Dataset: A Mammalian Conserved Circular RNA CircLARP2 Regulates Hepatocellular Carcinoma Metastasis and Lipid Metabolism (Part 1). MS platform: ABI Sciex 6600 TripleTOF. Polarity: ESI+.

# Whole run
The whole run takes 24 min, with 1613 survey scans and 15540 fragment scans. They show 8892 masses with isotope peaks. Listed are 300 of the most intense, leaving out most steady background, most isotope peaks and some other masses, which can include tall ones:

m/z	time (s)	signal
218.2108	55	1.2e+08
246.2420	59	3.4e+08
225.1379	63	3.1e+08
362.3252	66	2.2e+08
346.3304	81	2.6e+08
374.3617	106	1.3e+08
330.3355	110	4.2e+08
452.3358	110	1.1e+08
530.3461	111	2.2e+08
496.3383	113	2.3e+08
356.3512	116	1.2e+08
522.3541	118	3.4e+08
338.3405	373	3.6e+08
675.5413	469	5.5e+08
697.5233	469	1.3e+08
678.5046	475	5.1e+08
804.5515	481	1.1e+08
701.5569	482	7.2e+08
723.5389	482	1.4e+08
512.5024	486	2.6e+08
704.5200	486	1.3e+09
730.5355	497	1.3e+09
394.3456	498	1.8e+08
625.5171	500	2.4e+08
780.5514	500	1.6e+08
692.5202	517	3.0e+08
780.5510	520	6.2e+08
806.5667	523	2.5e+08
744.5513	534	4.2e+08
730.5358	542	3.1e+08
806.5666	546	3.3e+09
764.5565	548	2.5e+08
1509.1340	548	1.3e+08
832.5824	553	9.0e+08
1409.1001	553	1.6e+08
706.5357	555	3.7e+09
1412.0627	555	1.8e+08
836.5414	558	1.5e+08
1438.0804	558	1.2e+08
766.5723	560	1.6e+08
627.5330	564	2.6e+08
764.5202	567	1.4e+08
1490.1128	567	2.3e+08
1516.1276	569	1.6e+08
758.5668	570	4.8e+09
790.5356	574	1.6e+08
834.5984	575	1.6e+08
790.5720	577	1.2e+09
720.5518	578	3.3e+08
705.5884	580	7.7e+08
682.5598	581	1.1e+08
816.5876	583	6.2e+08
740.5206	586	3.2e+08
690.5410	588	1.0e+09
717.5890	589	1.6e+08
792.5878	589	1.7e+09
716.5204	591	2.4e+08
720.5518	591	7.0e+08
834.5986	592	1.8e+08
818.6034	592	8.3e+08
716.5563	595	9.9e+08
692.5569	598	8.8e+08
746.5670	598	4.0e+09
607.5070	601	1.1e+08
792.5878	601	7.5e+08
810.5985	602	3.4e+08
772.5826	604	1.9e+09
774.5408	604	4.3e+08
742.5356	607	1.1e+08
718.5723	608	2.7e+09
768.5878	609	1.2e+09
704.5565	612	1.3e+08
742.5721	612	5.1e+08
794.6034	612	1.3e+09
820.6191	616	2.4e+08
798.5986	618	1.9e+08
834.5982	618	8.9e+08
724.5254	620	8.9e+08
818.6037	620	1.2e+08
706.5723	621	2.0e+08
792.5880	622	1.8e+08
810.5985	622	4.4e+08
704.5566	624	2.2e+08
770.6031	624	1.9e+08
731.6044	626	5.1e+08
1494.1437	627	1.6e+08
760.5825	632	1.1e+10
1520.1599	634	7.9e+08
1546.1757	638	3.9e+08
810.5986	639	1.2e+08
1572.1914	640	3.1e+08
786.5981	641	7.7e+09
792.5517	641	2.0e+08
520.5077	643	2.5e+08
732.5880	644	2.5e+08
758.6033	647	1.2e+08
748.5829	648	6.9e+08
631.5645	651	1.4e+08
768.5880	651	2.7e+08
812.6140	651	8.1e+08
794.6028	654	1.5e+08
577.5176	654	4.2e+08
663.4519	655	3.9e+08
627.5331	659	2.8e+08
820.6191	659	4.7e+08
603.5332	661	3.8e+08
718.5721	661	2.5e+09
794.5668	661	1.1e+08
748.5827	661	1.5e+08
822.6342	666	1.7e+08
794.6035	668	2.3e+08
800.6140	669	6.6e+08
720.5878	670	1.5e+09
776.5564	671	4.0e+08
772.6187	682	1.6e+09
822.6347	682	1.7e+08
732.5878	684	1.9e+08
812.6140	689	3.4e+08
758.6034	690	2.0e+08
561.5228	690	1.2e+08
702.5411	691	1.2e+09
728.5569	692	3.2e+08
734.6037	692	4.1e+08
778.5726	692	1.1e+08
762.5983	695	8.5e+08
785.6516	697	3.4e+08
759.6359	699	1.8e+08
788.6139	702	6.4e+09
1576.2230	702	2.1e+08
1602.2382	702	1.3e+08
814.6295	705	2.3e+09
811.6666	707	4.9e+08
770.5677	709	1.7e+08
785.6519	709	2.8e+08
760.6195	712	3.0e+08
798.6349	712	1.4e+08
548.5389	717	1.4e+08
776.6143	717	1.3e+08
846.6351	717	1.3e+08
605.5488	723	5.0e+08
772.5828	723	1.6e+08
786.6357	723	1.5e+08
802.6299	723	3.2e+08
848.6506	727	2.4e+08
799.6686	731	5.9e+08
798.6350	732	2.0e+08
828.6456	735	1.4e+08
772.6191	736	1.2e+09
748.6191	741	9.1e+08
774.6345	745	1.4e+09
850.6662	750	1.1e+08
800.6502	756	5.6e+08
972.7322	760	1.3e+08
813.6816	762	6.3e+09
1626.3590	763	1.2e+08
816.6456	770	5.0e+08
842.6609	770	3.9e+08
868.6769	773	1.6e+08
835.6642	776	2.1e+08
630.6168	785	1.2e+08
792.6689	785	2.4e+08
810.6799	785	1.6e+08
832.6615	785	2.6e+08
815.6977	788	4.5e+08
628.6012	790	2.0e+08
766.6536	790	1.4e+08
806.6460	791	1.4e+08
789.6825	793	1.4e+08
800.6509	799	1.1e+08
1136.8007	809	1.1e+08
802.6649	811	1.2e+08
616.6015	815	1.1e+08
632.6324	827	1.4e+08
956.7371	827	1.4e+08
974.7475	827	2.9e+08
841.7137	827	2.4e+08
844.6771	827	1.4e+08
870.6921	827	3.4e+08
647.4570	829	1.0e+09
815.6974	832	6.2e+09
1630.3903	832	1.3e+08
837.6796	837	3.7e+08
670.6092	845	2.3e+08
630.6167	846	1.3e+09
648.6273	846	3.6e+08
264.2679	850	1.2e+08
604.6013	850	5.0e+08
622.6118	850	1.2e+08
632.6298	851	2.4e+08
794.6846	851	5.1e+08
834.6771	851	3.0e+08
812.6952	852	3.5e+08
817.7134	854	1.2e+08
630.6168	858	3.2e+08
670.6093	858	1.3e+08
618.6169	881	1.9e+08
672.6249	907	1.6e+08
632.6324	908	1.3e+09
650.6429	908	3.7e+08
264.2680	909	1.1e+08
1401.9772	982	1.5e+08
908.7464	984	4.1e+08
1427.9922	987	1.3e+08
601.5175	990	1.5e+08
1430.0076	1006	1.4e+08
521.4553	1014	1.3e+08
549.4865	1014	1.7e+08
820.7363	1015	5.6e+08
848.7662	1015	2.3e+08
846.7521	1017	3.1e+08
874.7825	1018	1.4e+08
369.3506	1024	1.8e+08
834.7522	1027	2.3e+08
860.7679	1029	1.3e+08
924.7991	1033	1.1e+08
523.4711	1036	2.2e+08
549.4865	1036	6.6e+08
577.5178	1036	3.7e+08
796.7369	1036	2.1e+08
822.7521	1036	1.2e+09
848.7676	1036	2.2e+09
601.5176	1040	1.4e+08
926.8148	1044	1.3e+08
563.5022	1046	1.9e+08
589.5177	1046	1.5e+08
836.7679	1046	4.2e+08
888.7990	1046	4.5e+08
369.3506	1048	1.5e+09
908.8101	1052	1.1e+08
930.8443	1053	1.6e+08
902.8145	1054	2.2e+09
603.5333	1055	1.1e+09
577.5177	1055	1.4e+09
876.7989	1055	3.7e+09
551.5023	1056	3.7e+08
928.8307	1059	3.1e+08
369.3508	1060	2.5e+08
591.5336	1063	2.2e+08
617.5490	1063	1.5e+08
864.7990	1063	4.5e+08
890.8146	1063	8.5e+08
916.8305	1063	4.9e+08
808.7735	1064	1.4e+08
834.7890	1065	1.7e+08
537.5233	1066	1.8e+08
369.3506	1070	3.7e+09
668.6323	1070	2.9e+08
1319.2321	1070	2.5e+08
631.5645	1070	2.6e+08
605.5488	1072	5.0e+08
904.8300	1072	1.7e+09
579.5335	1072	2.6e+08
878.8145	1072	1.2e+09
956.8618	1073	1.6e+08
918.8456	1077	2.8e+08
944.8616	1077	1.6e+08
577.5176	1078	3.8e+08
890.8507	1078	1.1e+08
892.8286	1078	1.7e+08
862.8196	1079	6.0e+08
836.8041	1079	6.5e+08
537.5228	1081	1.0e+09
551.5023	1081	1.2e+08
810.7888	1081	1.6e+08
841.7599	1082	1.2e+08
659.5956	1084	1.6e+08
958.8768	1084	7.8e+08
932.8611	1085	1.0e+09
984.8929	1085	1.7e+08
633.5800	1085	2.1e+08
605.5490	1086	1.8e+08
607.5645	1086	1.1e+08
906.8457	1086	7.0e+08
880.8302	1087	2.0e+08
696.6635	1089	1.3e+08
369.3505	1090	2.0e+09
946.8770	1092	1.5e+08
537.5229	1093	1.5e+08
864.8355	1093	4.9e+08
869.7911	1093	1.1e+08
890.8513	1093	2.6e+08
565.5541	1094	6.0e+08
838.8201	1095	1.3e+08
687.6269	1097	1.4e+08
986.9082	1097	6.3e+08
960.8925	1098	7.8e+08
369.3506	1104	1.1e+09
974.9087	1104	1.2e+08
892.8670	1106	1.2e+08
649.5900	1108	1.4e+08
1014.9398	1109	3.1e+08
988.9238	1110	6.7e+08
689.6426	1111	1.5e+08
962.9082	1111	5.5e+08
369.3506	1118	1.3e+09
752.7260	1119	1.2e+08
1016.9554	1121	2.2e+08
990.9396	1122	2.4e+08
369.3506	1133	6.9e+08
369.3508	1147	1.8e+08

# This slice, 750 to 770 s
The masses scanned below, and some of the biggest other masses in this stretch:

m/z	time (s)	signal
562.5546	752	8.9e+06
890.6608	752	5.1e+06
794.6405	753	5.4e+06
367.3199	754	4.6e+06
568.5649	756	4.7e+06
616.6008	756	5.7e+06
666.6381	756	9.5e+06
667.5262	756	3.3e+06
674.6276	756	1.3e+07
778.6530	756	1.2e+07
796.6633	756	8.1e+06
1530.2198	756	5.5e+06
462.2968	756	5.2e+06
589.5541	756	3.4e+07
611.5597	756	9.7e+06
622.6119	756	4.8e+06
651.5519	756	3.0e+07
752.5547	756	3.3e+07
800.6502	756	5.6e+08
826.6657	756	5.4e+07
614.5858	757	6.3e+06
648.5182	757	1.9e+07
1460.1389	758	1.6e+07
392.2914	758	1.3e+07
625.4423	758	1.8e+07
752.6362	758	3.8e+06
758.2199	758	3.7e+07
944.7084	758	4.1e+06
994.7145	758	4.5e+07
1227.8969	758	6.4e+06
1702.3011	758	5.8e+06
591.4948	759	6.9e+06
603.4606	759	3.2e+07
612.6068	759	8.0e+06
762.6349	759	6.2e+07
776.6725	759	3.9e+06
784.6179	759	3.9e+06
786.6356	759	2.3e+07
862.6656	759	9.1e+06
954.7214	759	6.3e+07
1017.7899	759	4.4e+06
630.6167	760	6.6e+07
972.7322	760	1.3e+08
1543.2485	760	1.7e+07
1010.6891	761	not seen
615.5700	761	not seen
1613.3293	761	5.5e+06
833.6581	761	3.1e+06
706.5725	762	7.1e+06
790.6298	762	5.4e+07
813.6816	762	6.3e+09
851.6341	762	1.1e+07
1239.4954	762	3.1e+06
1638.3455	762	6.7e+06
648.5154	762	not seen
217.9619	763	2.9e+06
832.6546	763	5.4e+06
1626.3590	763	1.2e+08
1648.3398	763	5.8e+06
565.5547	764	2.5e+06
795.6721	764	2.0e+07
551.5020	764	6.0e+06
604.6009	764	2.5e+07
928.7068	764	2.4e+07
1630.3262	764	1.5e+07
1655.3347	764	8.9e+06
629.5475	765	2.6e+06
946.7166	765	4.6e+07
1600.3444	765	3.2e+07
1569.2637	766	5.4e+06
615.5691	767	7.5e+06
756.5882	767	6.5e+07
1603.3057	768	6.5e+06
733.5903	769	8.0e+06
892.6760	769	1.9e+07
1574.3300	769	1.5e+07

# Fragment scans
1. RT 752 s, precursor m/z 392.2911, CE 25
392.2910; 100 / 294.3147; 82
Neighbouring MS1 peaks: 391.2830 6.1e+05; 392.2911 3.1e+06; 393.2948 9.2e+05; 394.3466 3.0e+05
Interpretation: Tentative composition C20H43NO4P+. May be an in-source fragment. (p = 0.86).
Peak assignments: 294.3147 = C20H40N+; 392.2910 = precursor

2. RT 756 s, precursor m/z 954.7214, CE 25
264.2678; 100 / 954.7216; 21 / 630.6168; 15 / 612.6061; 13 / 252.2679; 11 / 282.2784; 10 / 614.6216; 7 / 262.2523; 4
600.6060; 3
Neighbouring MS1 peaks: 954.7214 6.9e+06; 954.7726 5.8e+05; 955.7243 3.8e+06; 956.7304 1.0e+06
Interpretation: A weak lead: Hex2Cer 42:2;O2, C54H101NO13, [M+H-H2O]+. (p = 0.60).
Peak assignments: 252.2679 = C17H34N+; 262.2523 = C18H32N+; 264.2678 = C18H34N+; 282.2784 = C18H36NO+; 614.6216 = C42H80NO+; 630.6168 = C42H80NO2+; 954.7216 = precursor

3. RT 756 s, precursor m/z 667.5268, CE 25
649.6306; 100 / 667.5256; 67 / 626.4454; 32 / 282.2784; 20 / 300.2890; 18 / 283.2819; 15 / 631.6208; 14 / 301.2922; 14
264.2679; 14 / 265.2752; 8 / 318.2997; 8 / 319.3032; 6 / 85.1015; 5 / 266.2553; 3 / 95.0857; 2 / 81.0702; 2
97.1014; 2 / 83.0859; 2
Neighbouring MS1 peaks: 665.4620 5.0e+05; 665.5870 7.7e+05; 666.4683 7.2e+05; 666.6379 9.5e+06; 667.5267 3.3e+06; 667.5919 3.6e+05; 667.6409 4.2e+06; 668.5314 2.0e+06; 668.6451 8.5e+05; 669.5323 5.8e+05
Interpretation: Tentative composition C41H72NaO5+. This ion alone may not settle the call. Some main peaks are unassigned, so the spectrum may be mixed. The spectrum may be mixed.

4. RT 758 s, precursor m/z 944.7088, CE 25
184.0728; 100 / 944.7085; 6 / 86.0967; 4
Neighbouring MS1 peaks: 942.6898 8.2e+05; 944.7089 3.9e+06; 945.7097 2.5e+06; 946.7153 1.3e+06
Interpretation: Ion C56H99NO8P+, likely [M+H]+ of C56H98NO8P; structure open. (p = 0.90). Class: Glycerophospholipids.
Peak assignments: 86.0967 = C5H12N+; 184.0728 = C5H15NO4P+; 944.7085 = precursor

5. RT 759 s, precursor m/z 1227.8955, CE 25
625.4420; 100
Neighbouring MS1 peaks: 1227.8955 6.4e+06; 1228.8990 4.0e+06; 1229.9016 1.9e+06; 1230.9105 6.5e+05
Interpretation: The ion is C74H124NaO12+. This ion alone may not settle the call. Some main peaks are unassigned, so the spectrum may be mixed.

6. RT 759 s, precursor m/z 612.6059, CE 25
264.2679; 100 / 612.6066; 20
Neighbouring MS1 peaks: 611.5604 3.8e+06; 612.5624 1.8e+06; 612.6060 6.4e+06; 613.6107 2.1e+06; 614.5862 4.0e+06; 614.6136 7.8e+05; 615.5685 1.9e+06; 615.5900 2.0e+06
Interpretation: Appears at about the same time as scan 2, which has this ion among its fragments, so it may be a piece broken off in the ion source. Going by this scan only: A weak lead: Cer 42:2;O2, C42H81NO3, [M+H-2H2O]+. This ion alone may not settle the call. (p = 0.54).
Peak assignments: 264.2679 = C18H34N+; 612.6066 = precursor

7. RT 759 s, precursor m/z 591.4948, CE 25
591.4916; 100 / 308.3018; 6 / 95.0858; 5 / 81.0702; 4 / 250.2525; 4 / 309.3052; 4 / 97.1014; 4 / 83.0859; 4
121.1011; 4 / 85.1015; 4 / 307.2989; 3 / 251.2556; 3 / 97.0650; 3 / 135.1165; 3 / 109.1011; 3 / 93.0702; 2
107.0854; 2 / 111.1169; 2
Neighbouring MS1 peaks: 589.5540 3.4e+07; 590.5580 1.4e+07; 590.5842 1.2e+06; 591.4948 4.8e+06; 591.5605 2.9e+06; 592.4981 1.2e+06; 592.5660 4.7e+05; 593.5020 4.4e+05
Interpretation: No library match. Formula: undetermined. By mass alone: 135.1165 C10H15+, 121.1011 C9H13+, 111.1169 C8H15+, 109.1011 C8H13+, 107.0854 C8H11+, 97.1014 C7H13+, 97.0650 C6H9O+, 95.0858 C7H11+, 93.0702 C7H9+, 85.1015 C6H13+, 83.0859 C6H11+, 81.0702 C6H9+.

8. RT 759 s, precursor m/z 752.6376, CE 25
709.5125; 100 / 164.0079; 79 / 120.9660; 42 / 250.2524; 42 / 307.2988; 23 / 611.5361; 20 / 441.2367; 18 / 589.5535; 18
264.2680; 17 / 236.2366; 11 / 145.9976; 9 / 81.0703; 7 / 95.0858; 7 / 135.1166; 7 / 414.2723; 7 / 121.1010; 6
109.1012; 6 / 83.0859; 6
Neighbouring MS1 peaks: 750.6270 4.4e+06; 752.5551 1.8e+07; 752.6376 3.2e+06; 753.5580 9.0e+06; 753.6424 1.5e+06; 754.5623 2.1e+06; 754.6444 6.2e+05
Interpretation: Tentative composition C45H86NO7+. This ion alone may not settle the call. Some main peaks are unassigned, so the spectrum may be mixed. The spectrum may be mixed.

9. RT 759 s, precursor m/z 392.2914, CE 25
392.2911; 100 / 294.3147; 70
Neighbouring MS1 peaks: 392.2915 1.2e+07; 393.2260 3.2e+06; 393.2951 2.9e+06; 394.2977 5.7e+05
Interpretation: Tentative composition C20H43NO4P+. May be an in-source fragment. (p = 0.65).
Peak assignments: 294.3147 = C20H40N+; 392.2911 = precursor

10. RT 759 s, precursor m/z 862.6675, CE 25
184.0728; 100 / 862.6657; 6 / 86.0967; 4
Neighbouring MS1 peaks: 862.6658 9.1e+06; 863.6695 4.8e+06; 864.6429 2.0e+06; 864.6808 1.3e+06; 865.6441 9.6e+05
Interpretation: Ion C51H93NO7P+, likely [M+H]+ of C51H92NO7P; structure open. (p = 0.88). Class: Glycerophospholipids.
Peak assignments: 184.0728 = C5H15NO4P+; 862.6657 = precursor

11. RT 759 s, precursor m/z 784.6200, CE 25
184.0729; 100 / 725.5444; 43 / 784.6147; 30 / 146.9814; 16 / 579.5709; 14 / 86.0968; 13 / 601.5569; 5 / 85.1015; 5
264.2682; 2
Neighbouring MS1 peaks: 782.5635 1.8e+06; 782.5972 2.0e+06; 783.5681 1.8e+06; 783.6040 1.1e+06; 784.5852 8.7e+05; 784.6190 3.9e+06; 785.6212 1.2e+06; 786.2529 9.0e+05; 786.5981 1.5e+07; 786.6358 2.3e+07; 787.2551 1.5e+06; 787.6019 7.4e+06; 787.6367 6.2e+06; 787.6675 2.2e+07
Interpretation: Tentative composition C43H88NNaO7P+. This ion alone may not settle the call. (p = 0.89).
Peak assignments: 85.1015 = C6H13+; 86.0968 = C5H12N+; 146.9814 = C2H5NaO4P+; 579.5709 = C38H75O3+; 601.5569 = C40H73O3+; 725.5444 = C40H79NaO7P+; 784.6147 = precursor

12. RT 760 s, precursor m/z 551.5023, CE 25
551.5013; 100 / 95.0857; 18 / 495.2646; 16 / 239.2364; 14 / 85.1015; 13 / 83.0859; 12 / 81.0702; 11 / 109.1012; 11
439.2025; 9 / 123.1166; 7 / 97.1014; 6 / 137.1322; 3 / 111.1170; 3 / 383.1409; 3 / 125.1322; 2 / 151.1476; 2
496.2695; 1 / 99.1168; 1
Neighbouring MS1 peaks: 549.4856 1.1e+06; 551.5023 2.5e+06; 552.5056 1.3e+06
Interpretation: The ion is C35H67O4+. (p = 1.00).
Peak assignments: 81.0702 = C6H9+; 83.0859 = C6H11+; 85.1015 = C6H13+; 95.0857 = C7H11+; 97.1014 = C7H13+; 99.1168 = C7H15+; 109.1012 = C8H13+; 111.1170 = C8H15+; 123.1166 = C9H15+; 125.1322 = C9H17+; 137.1322 = C10H17+; 151.1476 = C11H19+; 239.2364 = C16H31O+; 551.5013 = precursor

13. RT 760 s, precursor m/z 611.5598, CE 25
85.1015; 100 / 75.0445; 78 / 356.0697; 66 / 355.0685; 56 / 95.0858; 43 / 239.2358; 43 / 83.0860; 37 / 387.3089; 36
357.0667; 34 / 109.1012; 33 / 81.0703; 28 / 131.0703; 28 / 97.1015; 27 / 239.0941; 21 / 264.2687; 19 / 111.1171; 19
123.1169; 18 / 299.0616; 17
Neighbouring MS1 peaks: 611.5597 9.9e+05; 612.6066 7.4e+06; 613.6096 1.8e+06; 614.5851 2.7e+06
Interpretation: Tentative composition C38H75O5+.
Peak assignments: 75.0445 = C3H7O2+; 81.0703 = C6H9+; 83.0860 = C6H11+; 85.1015 = C6H13+; 95.0858 = C7H11+; 97.1015 = C7H13+; 109.1012 = C8H13+; 111.1171 = C8H15+; 123.1169 = C9H15+; 131.0703 = C6H11O3+

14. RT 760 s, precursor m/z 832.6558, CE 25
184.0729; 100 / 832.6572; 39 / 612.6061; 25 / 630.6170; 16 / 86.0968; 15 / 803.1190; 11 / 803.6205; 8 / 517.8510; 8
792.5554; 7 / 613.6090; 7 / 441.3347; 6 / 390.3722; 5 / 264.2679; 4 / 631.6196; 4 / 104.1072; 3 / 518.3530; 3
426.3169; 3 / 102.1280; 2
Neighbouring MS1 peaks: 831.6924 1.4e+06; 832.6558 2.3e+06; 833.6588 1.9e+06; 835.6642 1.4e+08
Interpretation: Tentative composition C50H91NO6P+. This ion alone may not settle the call. (p = 0.68).
Peak assignments: 86.0968 = C5H12N+; 184.0729 = C5H15NO4P+; 264.2679 = C18H34N+; 390.3722 = C26H48NO+; 441.3347 = C22H50O6P+; 630.6170 = C42H80NO2+; 832.6572 = precursor

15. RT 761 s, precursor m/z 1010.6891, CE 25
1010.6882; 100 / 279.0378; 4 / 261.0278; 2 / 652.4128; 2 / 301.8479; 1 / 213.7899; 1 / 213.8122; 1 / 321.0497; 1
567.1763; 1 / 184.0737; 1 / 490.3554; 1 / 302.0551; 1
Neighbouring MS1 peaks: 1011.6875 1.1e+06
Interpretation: Probably Hex2Cer 42:2;O2, C54H101NO13, as [M+K]+. This ion alone may not settle the call. (p = 0.77).
Peak assignments: 261.0278 = C12H7NO6+•; 279.0378 = C12H9NO7+•; 302.0551 = C14H15KO5+•; 1010.6882 = precursor

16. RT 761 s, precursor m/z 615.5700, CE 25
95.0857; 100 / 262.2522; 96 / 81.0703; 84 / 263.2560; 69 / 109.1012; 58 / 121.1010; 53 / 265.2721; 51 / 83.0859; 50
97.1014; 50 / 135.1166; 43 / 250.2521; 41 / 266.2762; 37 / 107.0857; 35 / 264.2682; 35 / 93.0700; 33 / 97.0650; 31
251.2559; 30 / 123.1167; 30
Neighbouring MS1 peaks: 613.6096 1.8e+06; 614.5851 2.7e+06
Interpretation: Tentative composition C41H75O3+. (p = 0.52).
Peak assignments: 81.0703 = C6H9+; 83.0859 = C6H11+; 93.0700 = C7H9+; 95.0857 = C7H11+; 97.0650 = C6H9O+; 97.1014 = C7H13+; 107.0857 = C8H11+; 109.1012 = C8H13+; 121.1010 = C9H13+; 123.1167 = C9H15+; 135.1166 = C10H15+
Candidates for C41H74O3 [M+H]+, with the chance of each: CCCCCC=CCC=CCCCCCCCCC1(CCCCCCCCC=CCC=CCCCCC)OCC(CCO)O1, p=41%; none of these, p=59%

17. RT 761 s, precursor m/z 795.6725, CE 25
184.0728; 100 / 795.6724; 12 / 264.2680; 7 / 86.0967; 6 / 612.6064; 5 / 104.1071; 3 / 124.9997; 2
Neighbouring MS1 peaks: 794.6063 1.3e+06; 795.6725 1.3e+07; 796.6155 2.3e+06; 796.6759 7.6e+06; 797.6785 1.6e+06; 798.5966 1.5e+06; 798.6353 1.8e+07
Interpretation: A weak lead: SM 42:2;O2, C47H93N2O6P, [M+H-H2O]+. This ion alone may not settle the call. (p = 0.56).
Peak assignments: 86.0967 = C5H12N+; 184.0728 = C5H15NO4P+; 264.2680 = C18H34N+; 612.6064 = C42H78NO+; 795.6724 = precursor

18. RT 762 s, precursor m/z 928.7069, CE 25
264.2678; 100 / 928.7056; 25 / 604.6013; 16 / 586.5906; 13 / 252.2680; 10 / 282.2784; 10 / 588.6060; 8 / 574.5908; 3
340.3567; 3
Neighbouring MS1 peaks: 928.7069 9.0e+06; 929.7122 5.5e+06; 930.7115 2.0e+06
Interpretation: A weak lead: Hex2Cer 40:1;O2, C52H99NO13, [M+H-H2O]+. (p = 0.69).
Peak assignments: 252.2680 = C17H34N+; 264.2678 = C18H34N+; 282.2784 = C18H36NO+; 586.5906 = C40H76NO+; 604.6013 = C40H78NO2+; 928.7056 = precursor

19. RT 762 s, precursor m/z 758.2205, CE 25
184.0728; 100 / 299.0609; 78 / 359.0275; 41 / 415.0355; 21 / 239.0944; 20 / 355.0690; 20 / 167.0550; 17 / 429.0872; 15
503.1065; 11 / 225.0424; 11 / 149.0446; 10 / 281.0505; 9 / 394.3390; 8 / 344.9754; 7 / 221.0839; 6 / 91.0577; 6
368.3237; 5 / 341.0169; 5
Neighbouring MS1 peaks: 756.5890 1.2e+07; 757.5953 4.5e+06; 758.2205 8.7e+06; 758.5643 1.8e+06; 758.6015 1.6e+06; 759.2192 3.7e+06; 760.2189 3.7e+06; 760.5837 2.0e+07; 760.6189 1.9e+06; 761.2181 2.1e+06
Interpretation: Reads as siloxane background ion. (p = 0.95)

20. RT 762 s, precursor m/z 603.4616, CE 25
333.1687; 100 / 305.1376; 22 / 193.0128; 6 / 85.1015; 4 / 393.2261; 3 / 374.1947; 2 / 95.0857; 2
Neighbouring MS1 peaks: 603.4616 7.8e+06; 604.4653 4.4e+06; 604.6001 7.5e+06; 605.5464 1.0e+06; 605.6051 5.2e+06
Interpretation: Ion C37H63O6+, likely [M+H]+ of C37H62O6; structure open. (p = 0.98). Class: Benzene and substituted derivatives.
Peak assignments: 85.1015 = C6H13+; 193.0128 = C9H5O5+; 305.1376 = C17H21O5+; 333.1687 = C19H25O5+
Candidates for C37H62O6 [M+H]+, with the chance of each: 1-O,2-O-didecyl 4-O-octyl benzene-1,2,4-tricarboxylate, CCCCCCCCCCOC(=O)c1ccc(C(=O)OCCCCCCCC)cc1C(=O)OCCCCCCCCCC, p=18%; 2-O,4-O-didecyl 1-O-octyl benzene-1,2,4-tricarboxylate, CCCCCCCCCCOC(=O)c1ccc(C(=O)OCCCCCCCC)c(C(=O)OCCCCCCCCCC)c1, p=9%; 1-O,4-O-didecyl 2-O-octyl benzene-1,2,4-tricarboxylate, CCCCCCCCCCOC(=O)c1ccc(C(=O)OCCCCCCCCCC)c(C(=O)OCCCCCCCC)c1, p=9%; none of these, p=64%

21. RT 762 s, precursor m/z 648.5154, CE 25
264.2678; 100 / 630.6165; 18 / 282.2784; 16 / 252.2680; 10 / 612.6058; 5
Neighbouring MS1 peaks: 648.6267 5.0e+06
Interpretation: Tentative composition C39H70NO6+. This scan alone may not settle the call. (p = 0.61).
Peak assignments: 252.2680 = C17H34N+; 264.2678 = C18H34N+; 282.2784 = C18H36NO+

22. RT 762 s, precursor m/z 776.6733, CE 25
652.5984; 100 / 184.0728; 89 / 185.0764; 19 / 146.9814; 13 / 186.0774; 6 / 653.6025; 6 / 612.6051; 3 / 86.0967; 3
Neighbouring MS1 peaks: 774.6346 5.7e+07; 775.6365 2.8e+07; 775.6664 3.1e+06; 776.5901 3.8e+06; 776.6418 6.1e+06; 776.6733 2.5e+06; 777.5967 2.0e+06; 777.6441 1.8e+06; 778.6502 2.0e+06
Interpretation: Tentative composition C44H92N2O6P+. What was isolated is the M+1 isotope of that ion. The spectrum may be mixed.

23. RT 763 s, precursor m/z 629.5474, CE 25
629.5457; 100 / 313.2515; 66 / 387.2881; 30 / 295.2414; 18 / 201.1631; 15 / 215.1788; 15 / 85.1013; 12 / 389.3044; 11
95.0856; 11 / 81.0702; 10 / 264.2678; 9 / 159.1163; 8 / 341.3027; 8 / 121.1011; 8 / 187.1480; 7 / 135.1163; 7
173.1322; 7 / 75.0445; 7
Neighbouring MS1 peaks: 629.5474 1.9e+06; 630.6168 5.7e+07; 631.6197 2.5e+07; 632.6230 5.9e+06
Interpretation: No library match. Formula: undetermined. By mass alone: 173.1322 C13H17+, 121.1011 C9H13+, 95.0856 C7H11+, 85.1013 C6H13+, 81.0702 C6H9+, 75.0445 C3H7O2+.

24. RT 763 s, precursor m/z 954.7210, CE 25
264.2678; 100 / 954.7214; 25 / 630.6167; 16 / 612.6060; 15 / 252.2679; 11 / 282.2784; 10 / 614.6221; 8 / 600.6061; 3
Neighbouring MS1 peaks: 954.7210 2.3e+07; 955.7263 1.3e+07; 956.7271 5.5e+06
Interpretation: A weak lead: Hex2Cer 42:2;O2, C54H101NO13, [M+H-H2O]+. (p = 0.60).
Peak assignments: 252.2679 = C17H34N+; 264.2678 = C18H34N+; 282.2784 = C18H36NO+; 614.6221 = C42H80NO+; 630.6167 = C42H80NO2+; 954.7214 = precursor

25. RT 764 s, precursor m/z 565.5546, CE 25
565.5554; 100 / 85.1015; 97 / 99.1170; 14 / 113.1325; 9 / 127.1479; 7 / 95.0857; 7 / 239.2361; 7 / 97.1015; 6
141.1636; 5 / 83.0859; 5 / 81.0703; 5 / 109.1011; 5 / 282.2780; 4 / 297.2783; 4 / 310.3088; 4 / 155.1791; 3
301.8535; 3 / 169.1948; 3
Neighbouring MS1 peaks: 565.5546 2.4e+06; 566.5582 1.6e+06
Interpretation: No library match. Ranked ion formulas (unconfirmed): C37H73O3+, score 0.86. Top candidate: [M+H]+ of C37H72O3. Under C37H73O3+: assigned product ions: 297.2783 C19H37O2+, 239.2361 C16H31O+, 141.1636 C10H21+, 127.1479 C9H19+, 113.1325 C8H17+, 109.1011 C8H13+, 99.1170 C7H15+, 97.1015 C7H13+, 95.0857 C7H11+, 85.1015 C6H13+, 83.0859 C6H11+, 81.0703 C6H9+.

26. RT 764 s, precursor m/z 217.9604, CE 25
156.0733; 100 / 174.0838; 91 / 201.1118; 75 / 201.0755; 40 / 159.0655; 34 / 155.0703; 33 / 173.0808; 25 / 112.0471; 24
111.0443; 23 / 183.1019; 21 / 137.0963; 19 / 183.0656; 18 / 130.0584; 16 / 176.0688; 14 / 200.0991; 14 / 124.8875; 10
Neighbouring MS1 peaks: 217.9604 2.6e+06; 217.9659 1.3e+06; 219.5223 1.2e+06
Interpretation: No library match. Formula: undetermined.

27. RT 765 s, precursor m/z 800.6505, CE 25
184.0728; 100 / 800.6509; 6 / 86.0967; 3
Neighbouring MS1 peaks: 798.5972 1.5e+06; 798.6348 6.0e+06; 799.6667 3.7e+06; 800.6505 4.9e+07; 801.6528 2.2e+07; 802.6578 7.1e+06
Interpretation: Probably PC O-38:2, C46H90NO7P, as [M+H]+. (p = 0.89).
Peak assignments: 184.0728 = C5H15NO4P+; 800.6509 = precursor

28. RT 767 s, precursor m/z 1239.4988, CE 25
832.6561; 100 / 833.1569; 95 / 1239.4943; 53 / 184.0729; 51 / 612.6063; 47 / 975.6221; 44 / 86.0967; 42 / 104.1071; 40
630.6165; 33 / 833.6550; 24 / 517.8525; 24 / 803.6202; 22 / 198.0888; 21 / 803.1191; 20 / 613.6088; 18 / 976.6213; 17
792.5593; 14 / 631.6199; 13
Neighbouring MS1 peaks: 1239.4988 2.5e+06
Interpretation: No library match. Formula: undetermined. By mass alone: 104.1071 C5H14NO+, 86.0967 C5H12N+. Often a marker: 104.1071 (choline); isomers are possible.

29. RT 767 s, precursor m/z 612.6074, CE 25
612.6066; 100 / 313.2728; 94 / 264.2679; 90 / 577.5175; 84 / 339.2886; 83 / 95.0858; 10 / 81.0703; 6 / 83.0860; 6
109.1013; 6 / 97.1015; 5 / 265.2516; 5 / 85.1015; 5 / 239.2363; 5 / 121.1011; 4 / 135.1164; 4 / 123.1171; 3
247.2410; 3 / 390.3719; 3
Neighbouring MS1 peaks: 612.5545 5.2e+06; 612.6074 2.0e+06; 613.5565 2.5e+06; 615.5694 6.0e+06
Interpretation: Comes out with scan 2, which has this ion among its fragments, so it may be a piece formed before the scan. Without that clue: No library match. Formula: undetermined. By mass alone: 109.1013 C8H13+, 97.1015 C7H13+, 95.0858 C7H11+, 85.1015 C6H13+, 83.0860 C6H11+, 81.0703 C6H9+. The spectrum may be mixed.

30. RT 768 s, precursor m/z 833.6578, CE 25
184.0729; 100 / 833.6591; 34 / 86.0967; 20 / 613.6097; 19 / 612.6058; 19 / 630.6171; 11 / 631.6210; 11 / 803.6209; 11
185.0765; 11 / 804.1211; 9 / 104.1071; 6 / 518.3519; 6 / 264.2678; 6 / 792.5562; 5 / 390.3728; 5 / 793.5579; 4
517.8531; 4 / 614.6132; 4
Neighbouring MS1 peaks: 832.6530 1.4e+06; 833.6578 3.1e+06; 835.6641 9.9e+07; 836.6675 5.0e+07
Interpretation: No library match. Formula: undetermined. By mass alone: 104.1071 C5H14NO+, 86.0967 C5H12N+.

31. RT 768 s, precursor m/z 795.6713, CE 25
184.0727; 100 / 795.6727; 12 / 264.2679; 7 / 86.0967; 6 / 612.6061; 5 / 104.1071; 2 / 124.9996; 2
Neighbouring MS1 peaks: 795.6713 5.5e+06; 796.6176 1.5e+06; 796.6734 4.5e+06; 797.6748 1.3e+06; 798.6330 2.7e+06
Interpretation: A weak lead: SM 42:2;O2, C47H93N2O6P, [M+H-H2O]+. This ion alone may not settle the call. (p = 0.57).
Peak assignments: 86.0967 = C5H12N+; 184.0727 = C5H15NO4P+; 264.2679 = C18H34N+; 795.6727 = precursor

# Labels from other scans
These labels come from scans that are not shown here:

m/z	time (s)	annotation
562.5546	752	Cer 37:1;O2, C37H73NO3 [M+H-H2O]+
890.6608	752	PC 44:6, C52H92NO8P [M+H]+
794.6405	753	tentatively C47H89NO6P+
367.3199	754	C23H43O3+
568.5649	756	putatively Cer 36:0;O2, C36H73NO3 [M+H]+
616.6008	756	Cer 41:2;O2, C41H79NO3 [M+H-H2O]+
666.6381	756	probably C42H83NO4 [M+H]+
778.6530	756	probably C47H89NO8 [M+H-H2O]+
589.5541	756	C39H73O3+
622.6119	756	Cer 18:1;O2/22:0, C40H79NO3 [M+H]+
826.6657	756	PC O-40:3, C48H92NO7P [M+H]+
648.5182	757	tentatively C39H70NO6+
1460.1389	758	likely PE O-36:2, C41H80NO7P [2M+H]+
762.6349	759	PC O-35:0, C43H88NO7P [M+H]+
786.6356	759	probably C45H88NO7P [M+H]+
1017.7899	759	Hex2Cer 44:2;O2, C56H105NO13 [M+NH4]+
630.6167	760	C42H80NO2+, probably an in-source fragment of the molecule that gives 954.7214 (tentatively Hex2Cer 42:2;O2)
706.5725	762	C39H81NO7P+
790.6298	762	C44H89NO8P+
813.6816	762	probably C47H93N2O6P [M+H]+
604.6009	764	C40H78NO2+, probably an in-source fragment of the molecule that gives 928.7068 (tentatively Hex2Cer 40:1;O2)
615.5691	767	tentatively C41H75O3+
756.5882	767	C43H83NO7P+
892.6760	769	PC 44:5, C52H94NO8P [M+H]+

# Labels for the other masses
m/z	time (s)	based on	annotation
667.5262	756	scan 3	tentatively C41H72NaO5+ (the spectrum may be mixed)
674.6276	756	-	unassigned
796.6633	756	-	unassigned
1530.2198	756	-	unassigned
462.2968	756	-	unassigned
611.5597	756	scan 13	tentatively C38H75O5+
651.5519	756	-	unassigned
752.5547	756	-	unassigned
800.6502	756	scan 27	likely PC O-38:2, C46H90NO7P [M+H]+
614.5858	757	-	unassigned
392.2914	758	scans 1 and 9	tentatively C20H43NO4P+
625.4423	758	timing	probably [M+Na]+ of the molecule that gives 603.4606 (C37H62O6)
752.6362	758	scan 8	tentatively C45H86NO7+ (the spectrum may be mixed)
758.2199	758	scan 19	probably a siloxane background ion
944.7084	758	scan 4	probably C56H98NO8P [M+H]+
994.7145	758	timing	probably [M+Na]+ of the molecule that gives 954.7214 (tentatively Hex2Cer 42:2;O2)
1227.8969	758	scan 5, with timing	probably [2M+Na]+ of the molecule that gives 603.4606 (C37H62O6)
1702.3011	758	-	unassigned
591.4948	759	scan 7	unassigned
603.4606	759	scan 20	probably C37H62O6 [M+H]+
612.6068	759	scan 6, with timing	tentatively Cer 42:2;O2, C42H81NO3 [M+H-2H2O]+, though it may just be an in-source fragment of the molecule that gives 954.7214 (tentatively Hex2Cer 42:2;O2)
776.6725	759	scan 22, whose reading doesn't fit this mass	unassigned
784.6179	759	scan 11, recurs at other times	tentatively C43H88NNaO7P+ (perhaps background, or a peak's tail)
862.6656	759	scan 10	probably C51H92NO7P [M+H]+
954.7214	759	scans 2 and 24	tentatively Hex2Cer 42:2;O2, C54H101NO13 [M+H-H2O]+
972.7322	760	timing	probably [M+H]+ of the molecule that gives 954.7214 (tentatively Hex2Cer 42:2;O2)
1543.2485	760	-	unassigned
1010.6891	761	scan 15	likely Hex2Cer 42:2;O2, C54H101NO13 [M+K]+ (not in the survey scan, so doubtful)
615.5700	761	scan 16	tentatively C41H75O3+ (not in the survey scan, so doubtful)
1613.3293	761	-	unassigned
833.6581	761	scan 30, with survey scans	probably an isotope peak of 832.6546
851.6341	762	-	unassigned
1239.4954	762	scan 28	unassigned
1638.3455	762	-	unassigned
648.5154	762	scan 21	tentatively C39H70NO6+ (not in the survey scan, so doubtful)
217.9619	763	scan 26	unassigned
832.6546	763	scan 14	tentatively C50H91NO6P+
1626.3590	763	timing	probably [2M+H]+ of the molecule that gives 813.6816 (C47H93N2O6P)
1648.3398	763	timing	probably [2M+Na]+ of the molecule that gives 795.6721 (tentatively SM 42:2;O2)
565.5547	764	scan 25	unassigned
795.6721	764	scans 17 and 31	tentatively SM 42:2;O2, C47H93N2O6P [M+H-H2O]+
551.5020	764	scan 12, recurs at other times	C35H67O4+ (perhaps background, or a peak's tail)
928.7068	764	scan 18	tentatively Hex2Cer 40:1;O2, C52H99NO13 [M+H-H2O]+
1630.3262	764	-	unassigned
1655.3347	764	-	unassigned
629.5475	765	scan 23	unassigned
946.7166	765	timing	probably [M+H]+ of the molecule that gives 928.7068 (tentatively Hex2Cer 40:1;O2)
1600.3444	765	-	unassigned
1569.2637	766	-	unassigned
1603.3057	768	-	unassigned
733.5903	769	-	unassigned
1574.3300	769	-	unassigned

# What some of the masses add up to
- At 759 s, 4 masses probably come from one molecule, tentatively Hex2Cer 42:2;O2 (C54H101NO13): 954.7214 [M+H-H2O]+, 972.7322 [M+H]+, 994.7145 [M+Na]+ and 630.6167 fragment.
- At 759 s, 3 masses probably come from one molecule, C37H62O6: 603.4606 [M+H]+, 625.4423 [M+Na]+ and 1227.8969 [2M+Na]+.
- At 762 s, 2 masses probably come from one molecule, C47H93N2O6P: 813.6816 [M+H]+ and 1626.3590 [2M+H]+.
- At 764 s, 2 masses probably come from one molecule, tentatively SM 42:2;O2 (C47H93N2O6P): 795.6721 [M+H-H2O]+ and 1648.3398 [2M+Na]+.
- At 764 s, 3 masses probably come from one molecule, tentatively Hex2Cer 40:1;O2 (C52H99NO13): 928.7068 [M+H-H2O]+, 946.7166 [M+H]+ and 604.6009 fragment.